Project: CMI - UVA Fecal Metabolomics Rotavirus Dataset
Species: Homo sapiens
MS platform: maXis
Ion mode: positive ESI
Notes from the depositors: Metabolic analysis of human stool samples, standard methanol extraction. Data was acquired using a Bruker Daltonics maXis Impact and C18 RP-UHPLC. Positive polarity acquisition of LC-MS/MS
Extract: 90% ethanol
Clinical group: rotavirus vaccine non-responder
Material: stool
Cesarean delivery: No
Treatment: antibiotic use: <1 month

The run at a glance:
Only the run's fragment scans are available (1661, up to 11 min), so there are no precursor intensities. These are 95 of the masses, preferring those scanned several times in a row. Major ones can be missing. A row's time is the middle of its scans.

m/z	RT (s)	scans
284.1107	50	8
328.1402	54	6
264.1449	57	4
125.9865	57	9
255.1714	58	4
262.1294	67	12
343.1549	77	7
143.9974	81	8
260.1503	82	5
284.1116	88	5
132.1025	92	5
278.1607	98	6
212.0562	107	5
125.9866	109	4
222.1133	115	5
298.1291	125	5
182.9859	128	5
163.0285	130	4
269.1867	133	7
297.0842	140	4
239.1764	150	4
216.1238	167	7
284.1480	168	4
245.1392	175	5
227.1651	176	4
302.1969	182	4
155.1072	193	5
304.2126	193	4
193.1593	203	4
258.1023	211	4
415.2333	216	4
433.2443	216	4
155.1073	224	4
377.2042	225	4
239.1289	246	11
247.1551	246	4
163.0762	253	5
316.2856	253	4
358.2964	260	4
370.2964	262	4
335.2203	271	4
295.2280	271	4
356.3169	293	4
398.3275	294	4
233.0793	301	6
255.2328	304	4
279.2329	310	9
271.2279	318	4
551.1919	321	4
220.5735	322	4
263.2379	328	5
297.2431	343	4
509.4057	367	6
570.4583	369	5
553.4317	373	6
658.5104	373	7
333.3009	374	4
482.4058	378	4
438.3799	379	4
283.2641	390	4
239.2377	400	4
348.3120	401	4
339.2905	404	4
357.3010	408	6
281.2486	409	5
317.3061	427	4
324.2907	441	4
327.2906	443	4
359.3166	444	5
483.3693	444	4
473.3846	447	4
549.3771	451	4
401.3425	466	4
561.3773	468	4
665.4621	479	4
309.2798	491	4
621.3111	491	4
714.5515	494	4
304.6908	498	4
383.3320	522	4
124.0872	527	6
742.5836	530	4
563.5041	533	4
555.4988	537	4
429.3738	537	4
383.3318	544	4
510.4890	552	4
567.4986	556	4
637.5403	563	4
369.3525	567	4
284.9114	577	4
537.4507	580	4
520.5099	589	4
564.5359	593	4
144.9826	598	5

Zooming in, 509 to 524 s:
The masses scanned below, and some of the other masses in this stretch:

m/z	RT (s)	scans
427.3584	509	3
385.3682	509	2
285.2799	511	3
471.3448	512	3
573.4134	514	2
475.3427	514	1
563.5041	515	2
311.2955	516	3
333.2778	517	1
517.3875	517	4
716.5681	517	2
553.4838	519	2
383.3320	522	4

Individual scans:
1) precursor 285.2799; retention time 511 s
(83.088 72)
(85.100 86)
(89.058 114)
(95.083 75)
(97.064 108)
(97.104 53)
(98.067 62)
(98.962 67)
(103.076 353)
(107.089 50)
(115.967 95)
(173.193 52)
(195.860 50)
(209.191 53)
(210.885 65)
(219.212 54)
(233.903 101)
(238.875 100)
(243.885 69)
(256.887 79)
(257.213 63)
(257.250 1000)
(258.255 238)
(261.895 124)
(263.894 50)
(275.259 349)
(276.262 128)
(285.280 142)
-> Composition C18H37O2+; not identified further.

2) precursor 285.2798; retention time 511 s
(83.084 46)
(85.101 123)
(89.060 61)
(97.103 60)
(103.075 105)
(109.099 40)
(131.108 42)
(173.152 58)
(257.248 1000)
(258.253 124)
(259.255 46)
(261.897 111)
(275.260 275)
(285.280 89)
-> Tentatively ethyl hexadecanoate, CCCCCCCCCCCCCCCC(=O)OCC or a related isomer (C18H36O2, [M+H]+). Estimated probability 0.67. Class: Fatty Acyls.
Peak formulas, by exact mass: 285.280 = C18H37O2+ precursor | 257.248 = C16H33O2+ (C2H4 lost) | 103.075 = C5H11O2+ (C13H26 lost) | 85.101 = C6H13+

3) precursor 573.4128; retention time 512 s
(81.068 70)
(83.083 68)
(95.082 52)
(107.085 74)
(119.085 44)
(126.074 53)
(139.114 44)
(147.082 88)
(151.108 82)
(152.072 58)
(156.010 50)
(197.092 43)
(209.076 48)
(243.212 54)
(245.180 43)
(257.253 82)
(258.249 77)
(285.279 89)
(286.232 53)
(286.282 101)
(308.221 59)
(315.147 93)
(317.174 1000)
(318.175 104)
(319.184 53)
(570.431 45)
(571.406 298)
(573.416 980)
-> Ion formula probably C33H58NaO6+. A better scan would help confirm this. Estimated probability 0.73.
Peak formulas, by exact mass: 573.416 = C33H58NaO6+ precursor | 317.174 = C17H26NaO4+ | 285.279 = C18H37O2+ | 243.212 = C18H27+ | 119.085 = C9H11+ | 107.085 = C8H11+

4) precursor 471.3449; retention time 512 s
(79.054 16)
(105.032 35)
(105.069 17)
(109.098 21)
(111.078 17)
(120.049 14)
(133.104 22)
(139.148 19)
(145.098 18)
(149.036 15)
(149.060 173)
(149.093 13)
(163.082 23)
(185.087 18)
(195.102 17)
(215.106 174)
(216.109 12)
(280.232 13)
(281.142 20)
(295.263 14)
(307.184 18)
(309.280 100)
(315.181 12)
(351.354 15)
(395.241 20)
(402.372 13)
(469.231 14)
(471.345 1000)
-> Small ions: 145.098 C6H13N2O2+, 139.148 C10H19+, 79.054 C6H7+. No formula scored well. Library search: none.

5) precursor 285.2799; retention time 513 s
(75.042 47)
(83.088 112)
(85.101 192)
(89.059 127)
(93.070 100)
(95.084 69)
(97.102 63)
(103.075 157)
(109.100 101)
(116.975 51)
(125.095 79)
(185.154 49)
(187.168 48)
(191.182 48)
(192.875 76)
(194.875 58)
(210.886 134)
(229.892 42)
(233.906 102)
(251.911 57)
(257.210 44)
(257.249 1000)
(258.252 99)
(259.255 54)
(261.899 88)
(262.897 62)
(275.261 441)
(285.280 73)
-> Composition C18H37O2+; not identified further.

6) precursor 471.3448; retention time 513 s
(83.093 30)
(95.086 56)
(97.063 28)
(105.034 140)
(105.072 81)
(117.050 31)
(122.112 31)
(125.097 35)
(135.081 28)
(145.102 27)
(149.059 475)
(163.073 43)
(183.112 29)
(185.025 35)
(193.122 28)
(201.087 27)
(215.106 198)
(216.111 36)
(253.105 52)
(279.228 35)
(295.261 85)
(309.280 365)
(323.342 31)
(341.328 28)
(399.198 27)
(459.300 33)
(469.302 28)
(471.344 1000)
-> Small ions: 135.081 C9H11O+, 125.097 C8H13O+, 95.086 C7H11+. No formula scored well. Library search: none.

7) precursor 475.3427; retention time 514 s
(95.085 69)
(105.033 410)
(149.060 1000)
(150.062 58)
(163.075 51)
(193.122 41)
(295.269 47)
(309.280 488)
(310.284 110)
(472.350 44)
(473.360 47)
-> Tentatively 2-[2-[(Z)-octadec-9-enoyl]oxyethoxy]ethyl benzoate, CCCCCCCCC=CCCCCCCCC(=O)OCCOCCOC(=O)c1ccccc1 or a related isomer (C29H46O5, [M+H]+). Estimated probability 0.70. Class: Benzene and substituted derivatives.
Peak formulas, by exact mass: 309.280 = C20H37O2+ (C9H10O3 lost) | 193.122 = C12H17O2+ | 163.075 = C10H11O2+ | 149.060 = C9H9O2+ | 105.033 = C7H5O+ | 95.085 = C7H11+

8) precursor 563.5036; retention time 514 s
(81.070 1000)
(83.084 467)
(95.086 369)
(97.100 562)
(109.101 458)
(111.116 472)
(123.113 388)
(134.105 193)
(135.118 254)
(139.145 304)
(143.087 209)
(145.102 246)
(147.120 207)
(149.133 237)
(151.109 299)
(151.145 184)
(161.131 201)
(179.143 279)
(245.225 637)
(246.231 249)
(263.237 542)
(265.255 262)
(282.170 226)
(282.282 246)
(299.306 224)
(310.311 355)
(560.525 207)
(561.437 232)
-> Composition C36H67O4+; not identified further. A better scan would help confirm this.

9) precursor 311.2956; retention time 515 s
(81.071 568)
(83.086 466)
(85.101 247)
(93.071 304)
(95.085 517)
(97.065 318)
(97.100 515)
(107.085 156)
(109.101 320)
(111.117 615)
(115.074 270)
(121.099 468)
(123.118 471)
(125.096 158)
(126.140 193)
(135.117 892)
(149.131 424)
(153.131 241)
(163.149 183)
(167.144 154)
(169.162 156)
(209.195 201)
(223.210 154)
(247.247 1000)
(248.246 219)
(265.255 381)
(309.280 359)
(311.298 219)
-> Composition C20H39O2+; not identified further.

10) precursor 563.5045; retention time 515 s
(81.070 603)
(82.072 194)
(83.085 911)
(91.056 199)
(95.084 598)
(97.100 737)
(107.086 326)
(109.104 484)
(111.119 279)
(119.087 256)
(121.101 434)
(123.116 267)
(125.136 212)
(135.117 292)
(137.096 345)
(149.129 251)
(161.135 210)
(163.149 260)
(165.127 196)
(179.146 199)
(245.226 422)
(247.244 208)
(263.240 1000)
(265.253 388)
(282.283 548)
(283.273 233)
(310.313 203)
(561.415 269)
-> Ion formula probably C36H67O4+.

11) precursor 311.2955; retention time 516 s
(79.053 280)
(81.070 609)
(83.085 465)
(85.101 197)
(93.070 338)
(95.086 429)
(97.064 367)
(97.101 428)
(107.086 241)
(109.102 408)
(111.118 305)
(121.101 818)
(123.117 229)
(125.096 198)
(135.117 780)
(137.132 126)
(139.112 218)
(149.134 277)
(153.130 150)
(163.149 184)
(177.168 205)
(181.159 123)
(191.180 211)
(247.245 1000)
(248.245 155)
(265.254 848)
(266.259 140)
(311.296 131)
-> Composition C20H39O2+; not identified further. Estimated probability 1.00. Class: Fatty Acyls.
Peak formulas, by exact mass: 311.296 = C20H39O2+ precursor | 265.254 = C18H33O+ (C2H6O lost) | 181.159 = C12H21O+ (C8H18O lost) | 163.149 = C12H19+ | 139.112 = C9H15O+ (C11H24O lost) | 135.117 = C10H15+ | 125.096 = C8H13O+ (C12H26O lost) | 123.117 = C9H15+ (C11H24O2 lost) | 121.101 = C9H13+ | 109.102 = C8H13+ | 107.086 = C8H11+ | 97.101 = C7H13+ | 97.064 = C6H9O+ | 95.086 = C7H11+ | 93.070 = C7H9+ | 85.101 = C6H13+ | 83.085 = C6H11+ | 81.070 = C6H9+

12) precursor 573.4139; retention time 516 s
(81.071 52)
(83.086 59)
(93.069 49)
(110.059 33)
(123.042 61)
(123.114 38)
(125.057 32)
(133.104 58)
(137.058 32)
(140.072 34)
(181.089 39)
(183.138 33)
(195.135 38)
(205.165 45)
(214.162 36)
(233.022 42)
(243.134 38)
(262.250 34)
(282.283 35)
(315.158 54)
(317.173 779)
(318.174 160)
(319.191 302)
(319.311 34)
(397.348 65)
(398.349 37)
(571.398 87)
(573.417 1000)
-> Ion formula probably C33H58NaO6+. Estimated probability 0.76.
Peak formulas, by exact mass: 573.417 = C33H58NaO6+ precursor | 397.348 = C28H45O+ | 319.191 = C19H27O4+ | 317.173 = C17H26NaO4+ | 183.138 = C11H19O2+ | 137.058 = C6H10NaO2+ | 125.057 = C5H10NaO2+ | 123.042 = C5H8NaO2+ | 93.069 = C7H9+ | 83.086 = C6H11+

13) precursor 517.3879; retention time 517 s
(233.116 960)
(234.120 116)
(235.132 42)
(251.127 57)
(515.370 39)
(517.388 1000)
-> Likely formula C30H54O5 ([M+Na]+, ion C30H54NaO5+). Estimated probability 0.87.
Peak formulas, by exact mass: 517.388 = C30H54NaO5+ precursor | 251.127 = C12H20NaO4+ | 233.116 = C12H18NaO3+

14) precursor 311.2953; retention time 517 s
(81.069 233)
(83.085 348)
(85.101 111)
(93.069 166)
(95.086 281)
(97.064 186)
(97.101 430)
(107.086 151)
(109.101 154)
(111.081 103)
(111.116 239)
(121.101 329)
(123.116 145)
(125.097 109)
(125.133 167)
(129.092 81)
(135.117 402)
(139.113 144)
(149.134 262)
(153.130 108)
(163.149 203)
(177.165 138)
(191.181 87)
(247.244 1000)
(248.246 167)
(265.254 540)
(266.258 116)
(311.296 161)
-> Composition C20H39O2+; not identified further. Estimated probability 1.00. Class: Fatty Acyls.
Peak formulas, by exact mass: 311.296 = C20H39O2+ precursor | 265.254 = C18H33O+ (C2H6O lost) | 163.149 = C12H19+ | 135.117 = C10H15+ | 129.092 = C7H13O2+ (C13H26 lost) | 125.133 = C9H17+ (C11H22O2 lost) | 125.097 = C8H13O+ (C12H26O lost) | 123.116 = C9H15+ (C11H24O2 lost) | 121.101 = C9H13+ | 111.116 = C8H15+ | 111.081 = C7H11O+ | 109.101 = C8H13+ | 107.086 = C8H11+ | 97.101 = C7H13+ | 97.064 = C6H9O+ | 95.086 = C7H11+ | 93.069 = C7H9+ | 85.101 = C6H13+ | 83.085 = C6H11+ | 81.069 = C6H9+

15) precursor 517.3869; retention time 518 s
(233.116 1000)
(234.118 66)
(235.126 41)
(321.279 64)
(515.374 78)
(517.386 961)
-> Likely formula C30H54O5 ([M+Na]+, ion C30H54NaO5+). A better scan would help confirm this. Estimated probability 0.82.
Peak formulas, by exact mass: 517.386 = C30H54NaO5+ precursor | 321.279 = C21H37O2+ (C9H17NaO3 lost) | 233.116 = C12H18NaO3+

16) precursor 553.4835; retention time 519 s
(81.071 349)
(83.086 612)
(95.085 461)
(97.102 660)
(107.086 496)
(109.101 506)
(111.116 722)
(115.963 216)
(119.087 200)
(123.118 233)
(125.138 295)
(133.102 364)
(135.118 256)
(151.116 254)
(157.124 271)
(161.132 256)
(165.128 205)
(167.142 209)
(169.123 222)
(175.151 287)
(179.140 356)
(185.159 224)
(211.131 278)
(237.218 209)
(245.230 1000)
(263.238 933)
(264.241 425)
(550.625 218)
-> Ion formula probably C34H65O5+. A better scan would help confirm this.

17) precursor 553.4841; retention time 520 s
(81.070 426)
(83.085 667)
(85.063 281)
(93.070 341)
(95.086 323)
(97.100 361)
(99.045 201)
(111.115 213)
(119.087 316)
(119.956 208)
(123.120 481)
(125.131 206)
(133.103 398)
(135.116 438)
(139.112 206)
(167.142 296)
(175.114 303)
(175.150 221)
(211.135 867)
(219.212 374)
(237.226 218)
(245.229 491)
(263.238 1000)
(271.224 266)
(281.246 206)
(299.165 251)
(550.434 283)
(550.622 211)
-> Ion formula probably C34H65O5+.

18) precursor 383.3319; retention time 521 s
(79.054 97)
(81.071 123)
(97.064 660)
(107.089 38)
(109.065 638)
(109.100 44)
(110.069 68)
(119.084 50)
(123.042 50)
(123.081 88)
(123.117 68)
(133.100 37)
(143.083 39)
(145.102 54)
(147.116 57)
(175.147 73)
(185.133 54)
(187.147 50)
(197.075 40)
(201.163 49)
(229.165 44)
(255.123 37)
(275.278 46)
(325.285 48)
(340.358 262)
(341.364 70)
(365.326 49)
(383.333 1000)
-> Likely formula C27H42O ([M+H]+, ion C27H43O+). Estimated probability 0.80. Class: Steroids and steroid derivatives.
Peak formulas, by exact mass: 383.333 = C27H43O+ precursor | 185.133 = C14H17+ (C13H26O lost) | 145.102 = C11H13+ | 123.117 = C9H15+ | 123.081 = C8H11O+ | 109.065 = C7H9O+ | 97.064 = C6H9O+ | 79.054 = C6H7+
Structure candidates, most likely first: CC(C)CCCC(C)C1CCC2C3=CCC4=CC(=O)CCC4(C)C3CCC21C as [M+H]+, p=14% | CCC(C)C=CC(C)C1CCC2C3CCC4=CC(=O)CCC4(C)C3CCC12C as [M+H]+, p=10% | CC(=CCCC(C)C)C1CCC2C3CCC4=CC(=O)CCC4(C)C3CCC12C as [M+H]+, p=6% | C=C(CCCC(C)C)C1CCC2C3CCC4=CC(=O)CCC4(C)C3CCC12C as [M+H]+, p=5% | CC(C)CCCC(C)C1(O)CCC2C3CCC4=CC(=O)CCC4(C)C3CCC21C as [M+H-H2O]+, p=4% | something else, p=61%

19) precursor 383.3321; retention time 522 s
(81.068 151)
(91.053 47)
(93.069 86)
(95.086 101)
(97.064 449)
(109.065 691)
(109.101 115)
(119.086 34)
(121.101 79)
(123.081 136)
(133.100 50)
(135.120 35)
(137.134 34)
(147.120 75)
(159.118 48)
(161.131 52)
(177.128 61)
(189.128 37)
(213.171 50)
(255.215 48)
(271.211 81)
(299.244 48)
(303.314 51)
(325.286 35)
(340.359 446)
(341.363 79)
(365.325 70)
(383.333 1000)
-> Likely formula C27H42O ([M+H]+, ion C27H43O+). A better scan would help confirm this. Estimated probability 0.73.
Peak formulas, by exact mass: 383.333 = C27H43O+ precursor | 189.128 = C13H17O+ (C14H26 lost) | 177.128 = C12H17O+ | 159.118 = C12H15+ | 137.134 = C10H17+ | 123.081 = C8H11O+ | 121.101 = C9H13+ | 119.086 = C9H11+ | 109.101 = C8H13+ | 109.065 = C7H9O+ | 97.064 = C6H9O+ | 95.086 = C7H11+
Structure candidates, most likely first: CCC(C)C=CC(C)C1CCC2C3CCC4=CC(=O)CCC4(C)C3CCC12C as [M+H]+, p=11% | CC(C)CCCC(C)C1CCC2C3=CCC4=CC(=O)CCC4(C)C3CCC21C as [M+H]+, p=9% | CC(C)CCCC(C)C1(O)CCC2C3CCC4=CC(=O)CCC4(C)C3CCC21C as [M+H-H2O]+, p=5% | CC(=CCCC(C)C)C1CCC2C3CCC4=CC(=O)CCC4(C)C3CCC12C as [M+H]+, p=4% | C=C(CCCC(C)C)C1CCC2C3CCC4=CC(=O)CCC4(C)C3CCC12C as [M+H]+, p=3% | something else, p=68%

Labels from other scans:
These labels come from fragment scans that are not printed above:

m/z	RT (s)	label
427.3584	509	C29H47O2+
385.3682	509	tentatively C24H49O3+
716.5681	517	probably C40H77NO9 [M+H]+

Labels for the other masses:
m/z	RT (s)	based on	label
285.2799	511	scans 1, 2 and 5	tentatively ethyl hexadecanoate or an isomer, C18H36O2 [M+H]+
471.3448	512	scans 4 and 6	no label
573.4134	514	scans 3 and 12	tentatively C33H58NaO6+
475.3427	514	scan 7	tentatively 2-[2-[(Z)-octadec-9-enoyl]oxyethoxy]ethyl benzoate or an isomer, C29H46O5 [M+H]+, usually a lab contaminant
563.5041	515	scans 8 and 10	probably C36H67O4+
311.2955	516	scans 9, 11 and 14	probably C20H39O2+
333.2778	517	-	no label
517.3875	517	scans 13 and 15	probably C30H54O5 [M+Na]+
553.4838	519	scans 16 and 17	tentatively C34H65O5+
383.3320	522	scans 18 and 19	probably C27H42O [M+H]+